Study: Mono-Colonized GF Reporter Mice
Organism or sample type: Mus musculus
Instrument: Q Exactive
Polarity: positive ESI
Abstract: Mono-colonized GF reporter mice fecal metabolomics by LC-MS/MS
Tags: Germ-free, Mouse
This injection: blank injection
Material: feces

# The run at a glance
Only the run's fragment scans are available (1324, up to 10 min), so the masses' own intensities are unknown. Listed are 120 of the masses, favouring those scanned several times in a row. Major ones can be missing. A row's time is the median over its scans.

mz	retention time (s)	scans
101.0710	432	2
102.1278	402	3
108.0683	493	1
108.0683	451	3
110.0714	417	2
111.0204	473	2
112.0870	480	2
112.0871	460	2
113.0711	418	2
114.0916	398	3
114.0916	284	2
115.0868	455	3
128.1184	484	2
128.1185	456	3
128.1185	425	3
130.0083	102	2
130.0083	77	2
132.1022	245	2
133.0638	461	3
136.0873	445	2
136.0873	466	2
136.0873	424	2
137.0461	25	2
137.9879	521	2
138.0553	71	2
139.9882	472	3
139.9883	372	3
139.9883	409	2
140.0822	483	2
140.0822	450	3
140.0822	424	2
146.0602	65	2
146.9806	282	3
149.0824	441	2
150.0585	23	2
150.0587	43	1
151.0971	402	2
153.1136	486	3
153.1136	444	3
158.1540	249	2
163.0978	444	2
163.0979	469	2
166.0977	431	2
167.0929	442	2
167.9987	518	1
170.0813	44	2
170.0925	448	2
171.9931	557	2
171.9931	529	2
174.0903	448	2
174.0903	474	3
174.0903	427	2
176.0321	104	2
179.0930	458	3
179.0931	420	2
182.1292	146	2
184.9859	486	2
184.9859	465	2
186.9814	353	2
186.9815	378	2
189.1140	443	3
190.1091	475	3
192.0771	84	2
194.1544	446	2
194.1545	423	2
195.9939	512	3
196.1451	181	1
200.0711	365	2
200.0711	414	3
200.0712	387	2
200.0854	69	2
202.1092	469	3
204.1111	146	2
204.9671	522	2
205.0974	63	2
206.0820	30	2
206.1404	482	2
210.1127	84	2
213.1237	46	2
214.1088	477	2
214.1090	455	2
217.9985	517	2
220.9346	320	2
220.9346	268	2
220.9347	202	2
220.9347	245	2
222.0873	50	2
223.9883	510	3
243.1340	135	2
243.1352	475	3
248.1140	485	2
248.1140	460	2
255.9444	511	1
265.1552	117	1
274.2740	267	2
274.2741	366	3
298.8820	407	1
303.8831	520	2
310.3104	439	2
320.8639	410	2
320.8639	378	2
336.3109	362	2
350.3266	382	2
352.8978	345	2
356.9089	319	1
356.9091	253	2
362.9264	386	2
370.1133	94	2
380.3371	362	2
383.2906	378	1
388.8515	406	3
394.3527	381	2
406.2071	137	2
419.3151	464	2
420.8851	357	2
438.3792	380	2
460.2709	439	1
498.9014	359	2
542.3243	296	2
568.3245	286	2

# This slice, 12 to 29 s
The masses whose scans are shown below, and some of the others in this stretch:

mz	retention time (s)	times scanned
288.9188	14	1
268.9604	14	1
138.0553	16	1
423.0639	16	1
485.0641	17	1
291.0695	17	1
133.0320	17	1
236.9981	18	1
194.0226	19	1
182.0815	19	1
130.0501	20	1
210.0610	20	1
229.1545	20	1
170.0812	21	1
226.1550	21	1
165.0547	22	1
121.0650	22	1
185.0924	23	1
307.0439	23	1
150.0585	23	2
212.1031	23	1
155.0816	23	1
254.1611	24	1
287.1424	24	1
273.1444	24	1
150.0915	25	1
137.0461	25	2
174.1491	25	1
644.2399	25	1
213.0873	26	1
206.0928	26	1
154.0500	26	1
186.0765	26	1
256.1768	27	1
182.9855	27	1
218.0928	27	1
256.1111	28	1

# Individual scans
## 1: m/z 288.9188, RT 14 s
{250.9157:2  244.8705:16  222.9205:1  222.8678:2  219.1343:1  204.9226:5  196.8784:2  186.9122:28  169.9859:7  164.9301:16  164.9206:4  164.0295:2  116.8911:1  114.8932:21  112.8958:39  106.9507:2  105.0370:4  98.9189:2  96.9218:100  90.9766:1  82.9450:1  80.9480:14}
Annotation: Likely inorganic or metal-containing ion.

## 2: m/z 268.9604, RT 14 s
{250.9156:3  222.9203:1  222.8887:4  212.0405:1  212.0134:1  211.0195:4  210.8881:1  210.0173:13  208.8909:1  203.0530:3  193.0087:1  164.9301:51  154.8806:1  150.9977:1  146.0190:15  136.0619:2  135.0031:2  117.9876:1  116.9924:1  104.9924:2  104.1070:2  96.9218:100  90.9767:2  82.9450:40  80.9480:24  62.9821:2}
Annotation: Likely inorganic or metal-containing ion.

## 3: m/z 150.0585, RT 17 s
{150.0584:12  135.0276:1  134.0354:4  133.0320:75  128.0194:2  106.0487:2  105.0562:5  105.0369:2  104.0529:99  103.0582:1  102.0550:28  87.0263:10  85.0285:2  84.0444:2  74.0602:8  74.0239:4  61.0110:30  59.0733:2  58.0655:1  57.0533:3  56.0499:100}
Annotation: [M+H]+, C5H11NO2S, C(=O)(O)C(N)CCSC, Methionine [level 2]. Belongs to Organic acids and derivatives / Carboxylic acids and derivatives.
Peak assignments:
  56.0499 = C3H6N+ loss of C2H6O2S
  61.0110 = C2H5S+ loss of C3H7NO2
  74.0239 = C2H4NO2+ loss of C3H8S
  74.0602 = C3H8NO+ loss of C2H4OS
  84.0444 = C4H6NO+
  85.0285 = C4H5O2+
  87.0263 = C4H7S+ loss of CH5NO2
  102.0550 = C4H8NO2+ loss of CH4S
  104.0529 = C4H10NS+ loss of CH2O2
  105.0369 = C4H9OS+ loss of CH3NO
  133.0320 = C5H9O2S+ loss of NH3
  150.0584 = C5H12NO2S+ precursor

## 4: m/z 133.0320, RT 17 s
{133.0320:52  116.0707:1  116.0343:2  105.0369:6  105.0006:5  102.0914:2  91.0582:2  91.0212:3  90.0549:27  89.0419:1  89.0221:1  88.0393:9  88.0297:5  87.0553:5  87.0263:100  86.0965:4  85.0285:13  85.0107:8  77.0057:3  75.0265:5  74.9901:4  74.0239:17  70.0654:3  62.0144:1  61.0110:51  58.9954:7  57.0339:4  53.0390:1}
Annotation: Ion C5H9O2S+, likely [M+H]+ of C5H8O2S; structure open.
Peak assignments:
  57.0339 = C3H5O+ loss of C2H4OS
  58.9954 = C2H3S+ loss of C3H6O2
  61.0110 = C2H5S+ loss of C3H4O2
  85.0107 = C4H5S+ loss of CH4O2
  85.0285 = C4H5O2+ loss of CH4S
  87.0263 = C4H7S+ loss of CH2O2
  105.0006 = C3H5O2S+ loss of C2H4
  105.0369 = C4H9OS+ loss of CO
  133.0320 = C5H9O2S+ precursor
Chance of each structure for C5H8O2S [M+H]+:
  42% 3-methylsulfanyloxolan-2-one, CSC1CCOC1=O
  58% something else

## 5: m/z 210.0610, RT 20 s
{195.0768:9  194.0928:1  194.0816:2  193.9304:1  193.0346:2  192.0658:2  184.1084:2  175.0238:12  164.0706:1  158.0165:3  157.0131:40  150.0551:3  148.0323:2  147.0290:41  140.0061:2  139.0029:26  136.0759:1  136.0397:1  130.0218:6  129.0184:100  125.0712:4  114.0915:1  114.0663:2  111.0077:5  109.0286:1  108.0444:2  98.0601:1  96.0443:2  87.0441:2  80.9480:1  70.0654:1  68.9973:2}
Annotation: [M+NH4]+ of Citric acid (C6H8O7); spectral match. O=C(O)CC(O)(CC(=O)O)C(=O)O A positional isomer or stereoisomer could give the same spectrum. Class: Organic acids and derivatives > Carboxylic acids and derivatives.
Peak assignments:
  68.9973 = C3HO2+
  111.0077 = C5H3O3+
  129.0184 = C5H5O4+
  147.0290 = C5H7O5+ loss of CH5NO2
  157.0131 = C6H5O5+ loss of 2 H2O + NH3
  175.0238 = C6H7O6+ loss of H2O + NH3
  193.0346 = C6H9O7+ loss of NH3

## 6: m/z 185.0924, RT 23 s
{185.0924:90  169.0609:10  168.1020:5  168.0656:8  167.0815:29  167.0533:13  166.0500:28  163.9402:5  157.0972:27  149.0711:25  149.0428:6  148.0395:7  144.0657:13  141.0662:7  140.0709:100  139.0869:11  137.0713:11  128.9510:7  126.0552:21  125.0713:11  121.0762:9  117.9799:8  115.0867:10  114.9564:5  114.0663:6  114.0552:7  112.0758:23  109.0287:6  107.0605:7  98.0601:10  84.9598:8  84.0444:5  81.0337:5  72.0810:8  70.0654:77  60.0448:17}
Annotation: The ion is C8H13N2O3+.
Peak assignments:
  60.0448 = C2H6NO+
  70.0654 = C4H8N+
  72.0810 = C4H10N+
  81.0337 = C5H5O+
  84.0444 = C4H6NO+
  98.0601 = C5H8NO+ loss of C3H5NO2
  107.0605 = C6H7N2+ loss of C2H6O3
  109.0287 = C6H5O2+ loss of C2H8N2O
  112.0758 = C6H10NO+ loss of C2H3NO2
  114.0552 = C5H8NO2+ loss of C3H5NO
  115.0867 = C5H11N2O+ loss of C3H2O2
  121.0762 = C7H9N2+ loss of CH2O2 + H2O
  125.0713 = C6H9N2O+ loss of C2H4O2
  126.0552 = C6H8NO2+ loss of C2H5NO
  137.0713 = C7H9N2O+ loss of CH4O2
  139.0869 = C7H11N2O+ loss of CH2O2
  140.0709 = C7H10NO2+ loss of CH3NO
  141.0662 = C6H9N2O2+ loss of C2H4O
  144.0657 = C6H10NO3+ loss of C2H3N
  149.0711 = C8H9N2O+ loss of 2 H2O
  157.0972 = C7H13N2O2+ loss of CO
  167.0815 = C8H11N2O2+ loss of H2O
  168.0656 = C8H10NO3+ loss of NH3
  169.0609 = C7H9N2O3+ loss of CH4
  185.0924 = C8H13N2O3+ precursor

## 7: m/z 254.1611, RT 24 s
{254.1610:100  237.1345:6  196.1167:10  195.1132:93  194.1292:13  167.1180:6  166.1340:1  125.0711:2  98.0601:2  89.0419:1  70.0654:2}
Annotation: Tentatively Verpacamide A, NC(N)=NCCCC1NC(=O)C2CCCN2C1=O or a related isomer (C11H19N5O2, [M+H]+). Class: Carboxylic acids and derivatives.
Peak assignments:
  167.1180 = C9H15N2O+ loss of C2H5N3O
  194.1292 = C10H16N3O+ loss of CH4N2O
  195.1132 = C10H15N2O2+ loss of CH5N3
  237.1345 = C11H17N4O2+ loss of NH3
  254.1610 = C11H20N5O2+ precursor

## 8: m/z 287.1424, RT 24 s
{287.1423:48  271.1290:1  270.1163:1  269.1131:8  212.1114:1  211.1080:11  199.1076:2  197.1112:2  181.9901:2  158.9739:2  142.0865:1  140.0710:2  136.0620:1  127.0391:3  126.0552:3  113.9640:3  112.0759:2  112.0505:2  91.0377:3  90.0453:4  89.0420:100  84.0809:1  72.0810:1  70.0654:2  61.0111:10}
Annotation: Ion formula probably C13H23N2O3S+.
Peak assignments:
  61.0111 = C2H5S+
  89.0420 = C4H9S+
  211.1080 = C10H15N2O3+ loss of C3H8S
  287.1423 = C13H23N2O3S+ precursor

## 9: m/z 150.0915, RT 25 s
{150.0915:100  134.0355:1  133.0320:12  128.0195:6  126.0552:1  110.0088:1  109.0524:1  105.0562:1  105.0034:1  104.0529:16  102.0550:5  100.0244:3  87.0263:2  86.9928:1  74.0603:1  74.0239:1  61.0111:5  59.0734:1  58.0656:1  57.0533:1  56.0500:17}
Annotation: Ion formula probably C9H12NO+. The call may need more than this one scan.

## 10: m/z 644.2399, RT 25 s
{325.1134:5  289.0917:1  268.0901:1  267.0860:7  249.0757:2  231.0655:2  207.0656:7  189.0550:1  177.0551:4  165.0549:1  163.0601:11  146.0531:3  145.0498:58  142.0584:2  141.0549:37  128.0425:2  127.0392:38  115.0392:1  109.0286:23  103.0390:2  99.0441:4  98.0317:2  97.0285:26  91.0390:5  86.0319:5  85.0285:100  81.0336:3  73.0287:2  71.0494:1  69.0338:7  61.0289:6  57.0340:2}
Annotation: The ion is C25H42NO18+.
Peak assignments:
  61.0289 = C2H5O2+
  69.0338 = C4H5O+
  85.0285 = C4H5O2+
  91.0390 = C3H7O3+
  97.0285 = C5H5O2+
  99.0441 = C5H7O2+
  109.0286 = C6H5O2+
  127.0392 = C6H7O3+
  141.0549 = C7H9O3+
  145.0498 = C6H9O4+
  163.0601 = C6H11O5+
  177.0551 = C10H9O3+
  207.0656 = C11H11O4+
  267.0860 = C13H15O6+
  325.1134 = C12H21O10+

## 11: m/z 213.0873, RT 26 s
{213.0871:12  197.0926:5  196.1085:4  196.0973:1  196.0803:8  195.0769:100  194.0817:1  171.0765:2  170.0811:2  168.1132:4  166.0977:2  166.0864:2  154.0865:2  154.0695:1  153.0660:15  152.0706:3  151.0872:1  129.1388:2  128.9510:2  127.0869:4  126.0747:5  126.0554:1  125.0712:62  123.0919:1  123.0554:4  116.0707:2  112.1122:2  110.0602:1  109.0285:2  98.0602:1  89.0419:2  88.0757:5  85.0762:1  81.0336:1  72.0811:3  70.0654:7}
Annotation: Tentatively O=C(O)CC1NC(=O)C2CCCN2C1=O or a related isomer (C9H12N2O4, [M+H]+).
Peak assignments:
  70.0654 = C4H8N+
  88.0757 = C4H10NO+
  123.0554 = C6H7N2O+ loss of C3H6O3
  125.0712 = C6H9N2O+ loss of C3H4O3
  153.0660 = C7H9N2O2+ loss of C2H4O2
  195.0769 = C9H11N2O3+ loss of H2O
  213.0871 = C9H13N2O4+ precursor

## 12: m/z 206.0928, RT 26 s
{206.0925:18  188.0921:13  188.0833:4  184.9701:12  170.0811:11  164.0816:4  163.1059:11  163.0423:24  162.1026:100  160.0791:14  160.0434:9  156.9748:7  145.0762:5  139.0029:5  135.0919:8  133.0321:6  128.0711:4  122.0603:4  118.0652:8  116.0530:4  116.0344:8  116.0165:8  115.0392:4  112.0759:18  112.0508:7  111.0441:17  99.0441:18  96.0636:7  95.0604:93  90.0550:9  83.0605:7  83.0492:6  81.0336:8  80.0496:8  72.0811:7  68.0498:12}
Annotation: Likely 3-(1H-imidazol-5-yl)-2-pyrrol-1-ylpropanoic acid, O=C(O)C(Cc1cnc[nH]1)n1cccc1 (C10H11N3O2, [M+H]+).
Peak assignments:
  68.0498 = C4H6N+
  80.0496 = C5H6N+
  81.0336 = C5H5O+
  83.0492 = C5H7O+
  83.0605 = C4H7N2+
  90.0550 = C3H8NO2+
  95.0604 = C5H7N2+
  99.0441 = C5H7O2+
  111.0441 = C6H7O2+ loss of C4H5N3
  112.0508 = C4H6N3O+ loss of C6H6O
  112.0759 = C6H10NO+ loss of C4H2N2O
  118.0652 = C8H8N+ loss of C2H4N2O2
  122.0603 = C7H8NO+ loss of C3H4N2O
  135.0919 = C8H11N2+ loss of C2HNO2
  145.0762 = C9H9N2+ loss of CH3NO2
  162.1026 = C9H12N3+ loss of CO2
  206.0925 = C10H12N3O2+ precursor
Chance of each structure for C10H11N3O2 [M+H]+:
  74% 3-(1H-imidazol-5-yl)-2-pyrrol-1-ylpropanoic acid, O=C(O)C(Cc1cnc[nH]1)n1cccc1
  26% something else

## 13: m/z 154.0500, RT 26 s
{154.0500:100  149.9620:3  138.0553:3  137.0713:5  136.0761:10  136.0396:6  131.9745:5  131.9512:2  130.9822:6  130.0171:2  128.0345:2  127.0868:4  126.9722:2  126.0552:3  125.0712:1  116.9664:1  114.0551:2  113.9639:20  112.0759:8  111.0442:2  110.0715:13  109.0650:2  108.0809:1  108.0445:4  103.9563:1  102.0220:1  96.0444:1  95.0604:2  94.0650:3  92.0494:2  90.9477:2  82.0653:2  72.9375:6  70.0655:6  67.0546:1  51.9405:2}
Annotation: Ion C7H8NO3+, likely [M+H]+ of C7H7NO3; structure open.

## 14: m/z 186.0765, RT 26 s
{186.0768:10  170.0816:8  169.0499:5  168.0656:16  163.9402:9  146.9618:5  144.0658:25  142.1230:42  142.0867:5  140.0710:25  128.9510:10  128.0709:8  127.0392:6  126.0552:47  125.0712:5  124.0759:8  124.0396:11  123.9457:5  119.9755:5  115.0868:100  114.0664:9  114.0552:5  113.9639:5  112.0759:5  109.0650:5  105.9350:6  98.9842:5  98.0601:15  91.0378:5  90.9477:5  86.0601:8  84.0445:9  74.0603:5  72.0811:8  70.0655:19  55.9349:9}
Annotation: The ion is C8H12NO4+.
Peak assignments:
  70.0655 = C4H8N+
  72.0811 = C4H10N+
  74.0603 = C3H8NO+
  84.0445 = C4H6NO+
  86.0601 = C4H8NO+
  98.0601 = C5H8NO+ loss of C3H4O3
  109.0650 = C7H9O+ loss of CH3NO3
  112.0759 = C6H10NO+ loss of C2H2O3
  114.0552 = C5H8NO2+ loss of C3H4O2
  124.0396 = C6H6NO2+ loss of C2H6O2
  124.0759 = C7H10NO+ loss of CH2O3
  126.0552 = C6H8NO2+ loss of C2H4O2
  127.0392 = C6H7O3+ loss of C2H5NO
  128.0709 = C6H10NO2+ loss of C2H2O2
  140.0710 = C7H10NO2+ loss of CH2O2
  142.0867 = C7H12NO2+ loss of CO2
  144.0658 = C6H10NO3+ loss of C2H2O
  168.0656 = C8H10NO3+ loss of H2O
  169.0499 = C8H9O4+ loss of NH3
  186.0768 = C8H12NO4+ precursor

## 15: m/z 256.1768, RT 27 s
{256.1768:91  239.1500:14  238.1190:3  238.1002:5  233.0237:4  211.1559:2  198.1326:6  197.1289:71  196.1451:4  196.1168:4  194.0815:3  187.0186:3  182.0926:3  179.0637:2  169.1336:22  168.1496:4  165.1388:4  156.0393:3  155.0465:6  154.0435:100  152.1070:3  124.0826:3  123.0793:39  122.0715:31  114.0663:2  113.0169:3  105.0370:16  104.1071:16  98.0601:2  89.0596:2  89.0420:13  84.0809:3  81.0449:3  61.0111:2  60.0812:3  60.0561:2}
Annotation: Ion formula probably C11H22N5O2+. This scan alone may not settle the call.
Peak assignments:
  104.1071 = C5H14NO+
  122.0715 = C6H8N3+
  123.0793 = C6H9N3+•
  169.1336 = C9H17N2O+ loss of C2H5N3O
  197.1289 = C10H17N2O2+ loss of CH5N3
  239.1500 = C11H19N4O2+ loss of NH3
  256.1768 = C11H22N5O2+ precursor

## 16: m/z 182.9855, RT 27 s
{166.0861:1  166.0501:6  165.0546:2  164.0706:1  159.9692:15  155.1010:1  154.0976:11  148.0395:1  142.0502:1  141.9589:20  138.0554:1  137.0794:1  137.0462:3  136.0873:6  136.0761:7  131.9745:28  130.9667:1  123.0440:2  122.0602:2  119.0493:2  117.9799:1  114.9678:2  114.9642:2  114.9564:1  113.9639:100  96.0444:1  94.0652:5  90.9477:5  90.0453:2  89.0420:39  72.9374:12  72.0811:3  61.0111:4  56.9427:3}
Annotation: Likely inorganic or metal-containing ion.

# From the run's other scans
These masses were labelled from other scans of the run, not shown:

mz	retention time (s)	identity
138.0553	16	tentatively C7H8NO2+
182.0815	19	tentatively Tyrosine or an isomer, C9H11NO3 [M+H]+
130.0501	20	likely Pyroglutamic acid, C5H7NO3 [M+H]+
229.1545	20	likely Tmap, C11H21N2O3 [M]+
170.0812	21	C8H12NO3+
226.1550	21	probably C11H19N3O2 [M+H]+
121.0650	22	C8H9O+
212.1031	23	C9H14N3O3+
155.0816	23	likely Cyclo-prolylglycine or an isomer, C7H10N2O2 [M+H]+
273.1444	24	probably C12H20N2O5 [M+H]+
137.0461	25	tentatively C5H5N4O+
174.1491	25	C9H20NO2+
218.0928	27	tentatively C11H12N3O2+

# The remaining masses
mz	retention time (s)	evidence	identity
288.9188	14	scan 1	probably an inorganic or metal-containing ion
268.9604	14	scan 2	probably an inorganic or metal-containing ion
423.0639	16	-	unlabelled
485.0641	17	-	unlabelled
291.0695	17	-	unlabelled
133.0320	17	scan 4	probably C5H8O2S [M+H]+
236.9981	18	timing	probably [M+2Na-H]+ of the molecule that gives 210.0610 (putatively Citric acid)
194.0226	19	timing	probably [M+2Na-H]+ of the molecule that gives 150.0585 (putatively Methionine)
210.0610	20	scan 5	putatively Citric acid, C6H8O7 [M+NH4]+
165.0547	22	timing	probably [M+H-NH3]+ of the molecule that gives 182.0815 (tentatively Tyrosine or an isomer)
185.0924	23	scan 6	C8H13N2O3+
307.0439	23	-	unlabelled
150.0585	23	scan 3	putatively Methionine, C5H11NO2S [M+H]+
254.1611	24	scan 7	tentatively Verpacamide A or an isomer, C11H19N5O2 [M+H]+
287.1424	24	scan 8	tentatively C13H23N2O3S+
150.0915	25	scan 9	tentatively C9H12NO+
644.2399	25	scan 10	C25H42NO18+
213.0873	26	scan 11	tentatively O=C(O)CC1NC(=O)C2CCCN2C1=O or an isomer, C9H12N2O4 [M+H]+
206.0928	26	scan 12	likely 3-(1H-imidazol-5-yl)-2-pyrrol-1-ylpropanoic acid, C10H11N3O2 [M+H]+
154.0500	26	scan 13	probably C7H7NO3 [M+H]+
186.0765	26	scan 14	C8H12NO4+
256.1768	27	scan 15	tentatively C11H22N5O2+
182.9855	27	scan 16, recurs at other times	probably an inorganic or metal-containing ion (perhaps background, or a peak's tail)
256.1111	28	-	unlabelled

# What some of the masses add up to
- At 19 s, 2 masses probably come from one molecule, tentatively Tyrosine or an isomer (C9H11NO3): 182.0815 [M+H]+ and 165.0547 [M+H-NH3]+.
- At 20 s, 2 masses probably come from one molecule, putatively Citric acid (C6H8O7): 210.0610 [M+NH4]+ and 236.9981 [M+2Na-H]+.
- At 23 s, 2 masses probably come from one molecule, putatively Methionine (C5H11NO2S): 150.0585 [M+H]+ and 194.0226 [M+2Na-H]+.